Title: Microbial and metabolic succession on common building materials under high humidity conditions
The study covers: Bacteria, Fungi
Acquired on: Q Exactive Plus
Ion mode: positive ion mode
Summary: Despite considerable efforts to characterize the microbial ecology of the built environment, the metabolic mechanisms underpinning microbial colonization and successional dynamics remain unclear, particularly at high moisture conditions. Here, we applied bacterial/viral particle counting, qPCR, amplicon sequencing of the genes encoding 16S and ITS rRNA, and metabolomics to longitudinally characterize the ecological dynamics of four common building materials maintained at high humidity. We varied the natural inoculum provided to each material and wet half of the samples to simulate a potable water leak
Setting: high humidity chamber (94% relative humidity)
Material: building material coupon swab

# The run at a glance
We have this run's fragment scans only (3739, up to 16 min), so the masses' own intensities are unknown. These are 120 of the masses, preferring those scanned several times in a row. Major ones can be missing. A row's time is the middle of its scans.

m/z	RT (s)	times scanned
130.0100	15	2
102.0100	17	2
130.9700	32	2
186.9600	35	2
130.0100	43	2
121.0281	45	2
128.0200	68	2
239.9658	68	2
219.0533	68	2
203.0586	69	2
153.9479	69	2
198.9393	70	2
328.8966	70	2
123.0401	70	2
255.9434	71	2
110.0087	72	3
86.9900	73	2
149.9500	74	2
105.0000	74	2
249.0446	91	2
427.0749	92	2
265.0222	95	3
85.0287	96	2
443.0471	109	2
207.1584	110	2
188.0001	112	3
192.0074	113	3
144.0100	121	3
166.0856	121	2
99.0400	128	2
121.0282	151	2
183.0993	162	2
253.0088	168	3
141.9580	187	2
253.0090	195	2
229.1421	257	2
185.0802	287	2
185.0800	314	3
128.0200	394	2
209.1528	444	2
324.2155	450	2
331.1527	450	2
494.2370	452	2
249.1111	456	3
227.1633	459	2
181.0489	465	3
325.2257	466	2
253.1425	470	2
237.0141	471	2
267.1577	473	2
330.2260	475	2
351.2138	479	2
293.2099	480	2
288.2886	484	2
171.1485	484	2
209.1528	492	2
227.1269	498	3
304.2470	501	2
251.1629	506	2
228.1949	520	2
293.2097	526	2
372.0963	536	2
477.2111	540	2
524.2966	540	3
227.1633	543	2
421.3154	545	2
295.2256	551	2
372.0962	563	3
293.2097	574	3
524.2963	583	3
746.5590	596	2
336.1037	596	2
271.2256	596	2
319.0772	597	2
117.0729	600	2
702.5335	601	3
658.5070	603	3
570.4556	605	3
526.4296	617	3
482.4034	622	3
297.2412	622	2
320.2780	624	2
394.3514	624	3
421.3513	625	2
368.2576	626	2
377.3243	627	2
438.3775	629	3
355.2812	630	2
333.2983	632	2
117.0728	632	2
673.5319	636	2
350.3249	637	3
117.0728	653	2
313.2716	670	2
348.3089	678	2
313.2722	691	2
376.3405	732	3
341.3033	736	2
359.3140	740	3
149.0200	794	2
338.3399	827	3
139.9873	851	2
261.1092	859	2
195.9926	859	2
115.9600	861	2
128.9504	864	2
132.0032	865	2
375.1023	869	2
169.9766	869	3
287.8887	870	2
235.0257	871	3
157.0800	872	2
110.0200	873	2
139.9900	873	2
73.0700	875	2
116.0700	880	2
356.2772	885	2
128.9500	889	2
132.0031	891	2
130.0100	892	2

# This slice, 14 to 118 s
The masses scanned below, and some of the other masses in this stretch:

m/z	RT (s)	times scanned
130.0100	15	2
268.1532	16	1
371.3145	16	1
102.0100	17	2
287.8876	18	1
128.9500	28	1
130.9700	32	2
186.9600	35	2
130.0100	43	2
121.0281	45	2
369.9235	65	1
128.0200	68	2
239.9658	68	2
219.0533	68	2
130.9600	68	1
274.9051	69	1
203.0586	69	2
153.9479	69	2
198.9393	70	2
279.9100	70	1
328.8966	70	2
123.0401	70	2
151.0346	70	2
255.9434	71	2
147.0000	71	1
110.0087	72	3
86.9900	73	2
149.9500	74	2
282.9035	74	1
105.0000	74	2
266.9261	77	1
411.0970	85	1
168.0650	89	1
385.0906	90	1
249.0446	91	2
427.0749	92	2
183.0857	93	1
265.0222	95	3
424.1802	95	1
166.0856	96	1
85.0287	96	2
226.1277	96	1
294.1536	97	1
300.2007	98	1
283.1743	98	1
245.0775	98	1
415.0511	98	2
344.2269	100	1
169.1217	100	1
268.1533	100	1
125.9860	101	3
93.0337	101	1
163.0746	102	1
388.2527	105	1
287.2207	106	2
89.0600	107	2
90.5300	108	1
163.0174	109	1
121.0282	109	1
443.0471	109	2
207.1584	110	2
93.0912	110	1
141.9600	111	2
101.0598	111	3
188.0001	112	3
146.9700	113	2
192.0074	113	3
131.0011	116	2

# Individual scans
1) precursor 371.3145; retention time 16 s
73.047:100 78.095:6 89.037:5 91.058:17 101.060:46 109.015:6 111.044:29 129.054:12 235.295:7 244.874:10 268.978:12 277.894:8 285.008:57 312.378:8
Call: Reads as siloxane background ion.

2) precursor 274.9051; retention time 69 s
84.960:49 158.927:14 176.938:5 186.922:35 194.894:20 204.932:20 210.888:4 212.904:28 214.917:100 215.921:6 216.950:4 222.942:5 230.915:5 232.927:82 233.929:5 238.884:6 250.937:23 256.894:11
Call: Reads as inorganic or metal-containing ion.

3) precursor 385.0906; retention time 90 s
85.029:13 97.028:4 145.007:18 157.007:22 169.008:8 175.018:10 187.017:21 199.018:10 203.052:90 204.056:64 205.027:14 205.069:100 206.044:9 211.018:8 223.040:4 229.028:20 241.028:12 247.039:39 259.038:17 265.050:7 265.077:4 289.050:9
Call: Neutral losses: C6H12O6 to 205.027. Low-mass fragments fit 85.029 C4H5O2+.

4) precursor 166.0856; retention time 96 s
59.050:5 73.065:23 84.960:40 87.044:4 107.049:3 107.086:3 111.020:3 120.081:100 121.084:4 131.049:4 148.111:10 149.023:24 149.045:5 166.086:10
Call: [M+H]+ of C9H11NO2, probably Phenylalanine, NC(Cc1ccccc1)C(=O)O.
Peak formulas, by exact mass:
m/z 166.086 precursor
m/z 131.049 C9H7O+ (loss of H2O + NH3)
m/z 120.081 C8H10N+ phenylalanine immonium
m/z 73.065 C4H9O+ (loss of C5H3NO)
m/z 59.050 C3H7O+
Structure candidates for C9H11NO2 [M+H]+, most likely first:
Phenylalanine, NC(Cc1ccccc1)C(=O)O (86%)
other (14%)

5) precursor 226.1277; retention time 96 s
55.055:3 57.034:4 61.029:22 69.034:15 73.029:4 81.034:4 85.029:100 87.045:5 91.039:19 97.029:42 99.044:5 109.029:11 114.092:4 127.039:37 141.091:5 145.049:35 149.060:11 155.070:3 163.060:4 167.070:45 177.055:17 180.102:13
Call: Tentatively Eleutheroside C, CCOC1OC(CO)C(O)C(O)C1O or a related isomer (C8H16O6, [M+NH4]+). Likely class: Organooxygen compounds.
Peak formulas, by exact mass:
m/z 145.049 C6H9O4+
m/z 127.039 C6H7O3+
m/z 109.029 C6H5O2+
m/z 99.044 C5H7O2+
m/z 97.029 C5H5O2+
m/z 91.039 C3H7O3+
m/z 87.045 C4H7O2+
m/z 85.029 C4H5O2+
m/z 81.034 C5H5O+
m/z 73.029 C3H5O2+
m/z 69.034 C4H5O+
m/z 61.029 C2H5O2+
m/z 57.034 C3H5O+

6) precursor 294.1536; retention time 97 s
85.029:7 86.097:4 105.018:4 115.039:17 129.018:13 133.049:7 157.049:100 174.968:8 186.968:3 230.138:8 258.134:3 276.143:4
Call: [M+NH4]+ of C12H20O7, probably Triethyl citrate, CCOC(=O)CC(O)(CC(=O)OCC)C(=O)OCC. Likely class: Carboxylic acids and derivatives.
Peak formulas, by exact mass:
m/z 276.143 C12H22NO6+ (loss of H2O)
m/z 230.138 C11H20NO4+ (loss of CH2O2 + H2O)
m/z 157.049 C7H9O4+
m/z 133.049 C5H9O4+
m/z 129.018 C5H5O4+
m/z 115.039 C5H7O3+
m/z 105.018 C3H5O4+
m/z 85.029 C4H5O2+
Structure candidates for C12H20O7 [M+NH4]+, most likely first:
Triethyl citrate, CCOC(=O)CC(O)(CC(=O)OCC)C(=O)OCC (83%)
other (17%)

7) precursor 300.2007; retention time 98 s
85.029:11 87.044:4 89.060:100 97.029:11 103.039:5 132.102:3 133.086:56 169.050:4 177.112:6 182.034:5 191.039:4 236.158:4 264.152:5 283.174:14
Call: [M+NH4]+ of C12H26O7, probably Hexaethylene glycol, OCCOCCOCCOCCOCCOCCO. Likely class: Organooxygen compounds.
Peak formulas, by exact mass:
m/z 283.174 C12H27O7+ (loss of NH3)
m/z 133.086 C6H13O3+ (*CCOCCOCCO)
m/z 103.039 C4H7O3+
m/z 97.029 C5H5O2+
m/z 89.060 C4H9O2+ (*CCOCCO)
m/z 87.044 C4H7O2+
m/z 85.029 C4H5O2+
Structure candidates for C12H26O7 [M+NH4]+, most likely first:
Hexaethylene glycol, OCCOCCOCCOCCOCCOCCO (88%)
other (12%)

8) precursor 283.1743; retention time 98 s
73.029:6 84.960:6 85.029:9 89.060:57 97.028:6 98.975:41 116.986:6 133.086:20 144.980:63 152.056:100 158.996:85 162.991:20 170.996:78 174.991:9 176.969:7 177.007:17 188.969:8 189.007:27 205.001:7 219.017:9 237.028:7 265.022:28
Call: Appears at about the same time as scan 7, and the two masses fit one molecule, C12H26O7, as [M+NH4]+ there and [M+H]+ here. The ion is then C12H27O7+.

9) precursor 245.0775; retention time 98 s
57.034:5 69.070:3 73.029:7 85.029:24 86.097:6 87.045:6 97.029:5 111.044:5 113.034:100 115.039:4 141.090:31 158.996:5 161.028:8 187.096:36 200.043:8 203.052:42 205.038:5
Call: Tentative composition C12H14NaO4+. This scan alone may not settle the call. Much of the strong signal is not assigned to this ion.

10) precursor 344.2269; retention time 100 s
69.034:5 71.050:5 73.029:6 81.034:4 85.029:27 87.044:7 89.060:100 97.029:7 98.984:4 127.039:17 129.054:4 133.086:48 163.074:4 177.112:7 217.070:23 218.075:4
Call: [M+NH4]+ of C14H30O8, probably heptaethylene glycol, OCCOCCOCCOCCOCCOCCOCCO. Likely class: Organooxygen compounds.
Peak formulas, by exact mass:
m/z 177.112 C8H17O4+ (*CCOCCOCCOCCO)
m/z 163.074 C10H11O2+
m/z 133.086 C6H13O3+ (*CCOCCOCCO)
m/z 127.039 C6H7O3+
m/z 97.029 C5H5O2+
m/z 89.060 C4H9O2+ (*CCOCCO)
m/z 87.044 C4H7O2+
m/z 85.029 C4H5O2+
m/z 73.029 C3H5O2+
m/z 71.050 C4H7O+
m/z 69.034 C4H5O+
Structure candidates for C14H30O8 [M+NH4]+, most likely first:
heptaethylene glycol, OCCOCCOCCOCCOCCOCCOCCO (82%)
other (18%)

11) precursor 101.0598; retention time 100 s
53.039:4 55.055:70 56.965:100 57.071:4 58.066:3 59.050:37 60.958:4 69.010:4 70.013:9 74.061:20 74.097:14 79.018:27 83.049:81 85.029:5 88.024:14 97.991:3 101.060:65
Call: The ion is C5H9O2+. Possibly formed in the source.
Peak formulas, by exact mass:
m/z 101.060 precursor
m/z 85.029 C4H5O2+ (loss of CH4)
m/z 83.049 C5H7O+ (loss of H2O)
m/z 59.050 C3H7O+ (loss of C2H2O)
m/z 55.055 C4H7+ (loss of CH2O2)
m/z 53.039 C4H5+ (loss of CH4O2)

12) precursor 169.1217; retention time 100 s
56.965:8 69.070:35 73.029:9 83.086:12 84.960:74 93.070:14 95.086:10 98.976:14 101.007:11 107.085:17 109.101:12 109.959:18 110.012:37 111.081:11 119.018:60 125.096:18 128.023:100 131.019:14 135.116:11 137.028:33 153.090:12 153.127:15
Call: Likely formula C10H16O2 ([M+H]+, ion C10H17O2+). Much of the strong signal is not assigned to this ion.

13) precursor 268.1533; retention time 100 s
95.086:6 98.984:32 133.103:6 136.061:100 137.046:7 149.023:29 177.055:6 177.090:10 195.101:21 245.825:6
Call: Tentative composition C14H22NO4+. This scan alone may not settle the call.

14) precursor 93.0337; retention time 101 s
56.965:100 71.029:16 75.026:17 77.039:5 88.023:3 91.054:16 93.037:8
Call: Tentative composition C6H5O+. Another ion of the same compound would help confirm this. Much of the strong signal is not assigned to this ion.

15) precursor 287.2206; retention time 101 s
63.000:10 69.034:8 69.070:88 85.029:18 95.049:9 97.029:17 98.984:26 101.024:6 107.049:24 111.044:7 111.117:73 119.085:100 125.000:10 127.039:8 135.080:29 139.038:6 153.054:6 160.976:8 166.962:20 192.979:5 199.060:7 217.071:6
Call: [M+H]+ of C16H30O4, probably 2,2,4-Trimethyl-1,3-pentadienol diisobutyrate, CC(C)C(=O)OCC(C)(C)C(OC(=O)C(C)C)C(C)C.
Peak formulas, by exact mass:
m/z 135.080 C9H11O+
m/z 127.039 C6H7O3+
m/z 119.085 C9H11+
m/z 111.117 C8H15+
m/z 111.044 C6H7O2+
m/z 107.049 C7H7O+
m/z 101.024 C4H5O3+
m/z 97.029 C5H5O2+
m/z 95.049 C6H7O+
m/z 85.029 C4H5O2+
m/z 69.070 C5H9+
m/z 69.034 C4H5O+
Structure candidates for C16H30O4 [M+H]+, most likely first:
2,2,4-Trimethyl-1,3-pentadienol diisobutyrate, CC(C)C(=O)OCC(C)(C)C(OC(=O)C(C)C)C(C)C (77%)
other (23%)

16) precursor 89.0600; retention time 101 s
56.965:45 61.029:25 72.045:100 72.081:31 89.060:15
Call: The ion is C4H9O2+. This scan alone may not settle the call. Much of the strong signal is not assigned to this ion.

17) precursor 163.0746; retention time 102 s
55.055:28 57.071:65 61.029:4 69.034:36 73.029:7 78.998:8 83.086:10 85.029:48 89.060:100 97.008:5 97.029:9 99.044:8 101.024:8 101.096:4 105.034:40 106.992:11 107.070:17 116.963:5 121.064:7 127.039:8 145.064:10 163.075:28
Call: The ion is C10H11O2+.

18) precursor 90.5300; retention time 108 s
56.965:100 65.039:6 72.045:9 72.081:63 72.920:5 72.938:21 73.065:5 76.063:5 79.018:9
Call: Unassigned.

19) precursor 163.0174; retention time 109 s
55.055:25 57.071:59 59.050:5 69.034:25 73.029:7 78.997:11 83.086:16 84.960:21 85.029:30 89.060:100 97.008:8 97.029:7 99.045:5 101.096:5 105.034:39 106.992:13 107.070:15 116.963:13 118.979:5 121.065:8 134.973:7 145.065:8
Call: Low-mass fragments fit 97.029 C5H5O2+, 85.029 C4H5O2+, 73.029 C3H5O2+, 69.034 C4H5O+, 55.055 C4H7+.

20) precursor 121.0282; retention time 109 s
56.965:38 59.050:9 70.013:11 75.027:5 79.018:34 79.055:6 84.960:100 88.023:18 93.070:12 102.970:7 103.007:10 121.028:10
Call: The ion is C7H5O2+. Possibly formed in the source. Much of the strong signal is not assigned to this ion.

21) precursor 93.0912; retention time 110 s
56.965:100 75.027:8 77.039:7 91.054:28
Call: Not annotated.

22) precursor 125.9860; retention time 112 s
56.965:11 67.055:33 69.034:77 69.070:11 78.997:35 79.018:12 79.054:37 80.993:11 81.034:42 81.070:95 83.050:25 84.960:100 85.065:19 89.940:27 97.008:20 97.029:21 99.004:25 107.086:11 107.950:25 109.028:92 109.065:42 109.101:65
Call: Low-mass fragments fit 79.018 C5H3O+.

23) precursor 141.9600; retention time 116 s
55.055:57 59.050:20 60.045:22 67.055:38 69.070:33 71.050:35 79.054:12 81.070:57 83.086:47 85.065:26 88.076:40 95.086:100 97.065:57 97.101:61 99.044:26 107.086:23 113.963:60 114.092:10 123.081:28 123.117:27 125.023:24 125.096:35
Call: No confident match or formula.

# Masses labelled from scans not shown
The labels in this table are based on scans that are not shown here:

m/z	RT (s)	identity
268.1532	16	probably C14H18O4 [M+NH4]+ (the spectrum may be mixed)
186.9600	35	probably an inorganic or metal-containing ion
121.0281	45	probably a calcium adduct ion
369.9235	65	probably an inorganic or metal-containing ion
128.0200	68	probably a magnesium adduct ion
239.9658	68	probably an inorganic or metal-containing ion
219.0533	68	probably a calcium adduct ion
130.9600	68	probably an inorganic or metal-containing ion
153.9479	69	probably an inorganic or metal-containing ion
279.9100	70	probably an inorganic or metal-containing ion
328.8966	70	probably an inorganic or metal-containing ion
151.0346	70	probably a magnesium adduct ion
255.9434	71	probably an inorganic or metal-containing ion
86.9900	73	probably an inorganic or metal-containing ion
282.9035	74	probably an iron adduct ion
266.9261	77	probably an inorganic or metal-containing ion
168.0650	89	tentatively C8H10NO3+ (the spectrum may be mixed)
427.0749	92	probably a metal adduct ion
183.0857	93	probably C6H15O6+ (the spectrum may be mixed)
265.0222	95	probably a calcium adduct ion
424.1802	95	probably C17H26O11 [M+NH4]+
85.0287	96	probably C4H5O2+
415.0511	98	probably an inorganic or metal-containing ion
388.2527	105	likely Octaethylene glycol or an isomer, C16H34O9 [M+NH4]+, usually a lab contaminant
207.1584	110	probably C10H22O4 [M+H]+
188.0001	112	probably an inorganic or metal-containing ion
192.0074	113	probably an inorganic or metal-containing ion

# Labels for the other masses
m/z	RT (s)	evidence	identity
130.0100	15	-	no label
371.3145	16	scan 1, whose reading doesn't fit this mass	no label
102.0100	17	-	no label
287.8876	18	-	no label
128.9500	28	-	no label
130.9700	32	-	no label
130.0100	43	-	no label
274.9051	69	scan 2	probably an inorganic or metal-containing ion
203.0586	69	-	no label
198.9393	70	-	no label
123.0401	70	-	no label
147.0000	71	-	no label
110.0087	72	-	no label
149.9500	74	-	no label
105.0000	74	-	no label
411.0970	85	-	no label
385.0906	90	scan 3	no label
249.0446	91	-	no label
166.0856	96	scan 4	likely Phenylalanine, C9H11NO2 [M+H]+
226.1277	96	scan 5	tentatively Eleutheroside C or an isomer, C8H16O6 [M+NH4]+
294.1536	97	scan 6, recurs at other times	likely Triethyl citrate, C12H20O7 [M+NH4]+, usually a lab contaminant (perhaps background, or a peak's tail)
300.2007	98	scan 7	likely Hexaethylene glycol, C12H26O7 [M+NH4]+, usually a lab contaminant
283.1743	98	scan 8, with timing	probably [M+H]+ of the molecule that gives 300.2007 (likely Hexaethylene glycol), usually a lab contaminant
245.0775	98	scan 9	tentatively C12H14NaO4+ (the spectrum may be mixed)
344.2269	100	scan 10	likely heptaethylene glycol, C14H30O8 [M+NH4]+, usually a lab contaminant
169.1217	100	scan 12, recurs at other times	probably C10H16O2 [M+H]+ (the spectrum may be mixed) (perhaps background, or a peak's tail)
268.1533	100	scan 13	tentatively C14H22NO4+
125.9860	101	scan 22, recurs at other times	no label (perhaps background, or a peak's tail)
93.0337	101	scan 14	tentatively C6H5O+ (the spectrum may be mixed)
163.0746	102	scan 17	probably C10H11O2+
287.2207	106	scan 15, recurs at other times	likely 2,2,4-Trimethyl-1,3-pentadienol diisobutyrate, C16H30O4 [M+H]+, usually a lab contaminant (perhaps background, or a peak's tail)
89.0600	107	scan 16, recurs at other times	probably C4H9O2+ (the spectrum may be mixed) (perhaps background, or a peak's tail)
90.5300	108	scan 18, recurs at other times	no label (perhaps background, or a peak's tail)
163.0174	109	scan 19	no label
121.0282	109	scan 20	probably C7H5O2+ (the spectrum may be mixed)
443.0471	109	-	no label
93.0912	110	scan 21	no label
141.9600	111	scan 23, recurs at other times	no label (perhaps background, or a peak's tail)
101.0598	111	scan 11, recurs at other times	C5H9O2+ (perhaps background, or a peak's tail)
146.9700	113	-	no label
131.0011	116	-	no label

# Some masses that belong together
- At 98 s, 2 masses probably come from one molecule, likely Hexaethylene glycol (C12H26O7), usually a lab contaminant: 300.2007 [M+NH4]+ and 283.1743 [M+H]+.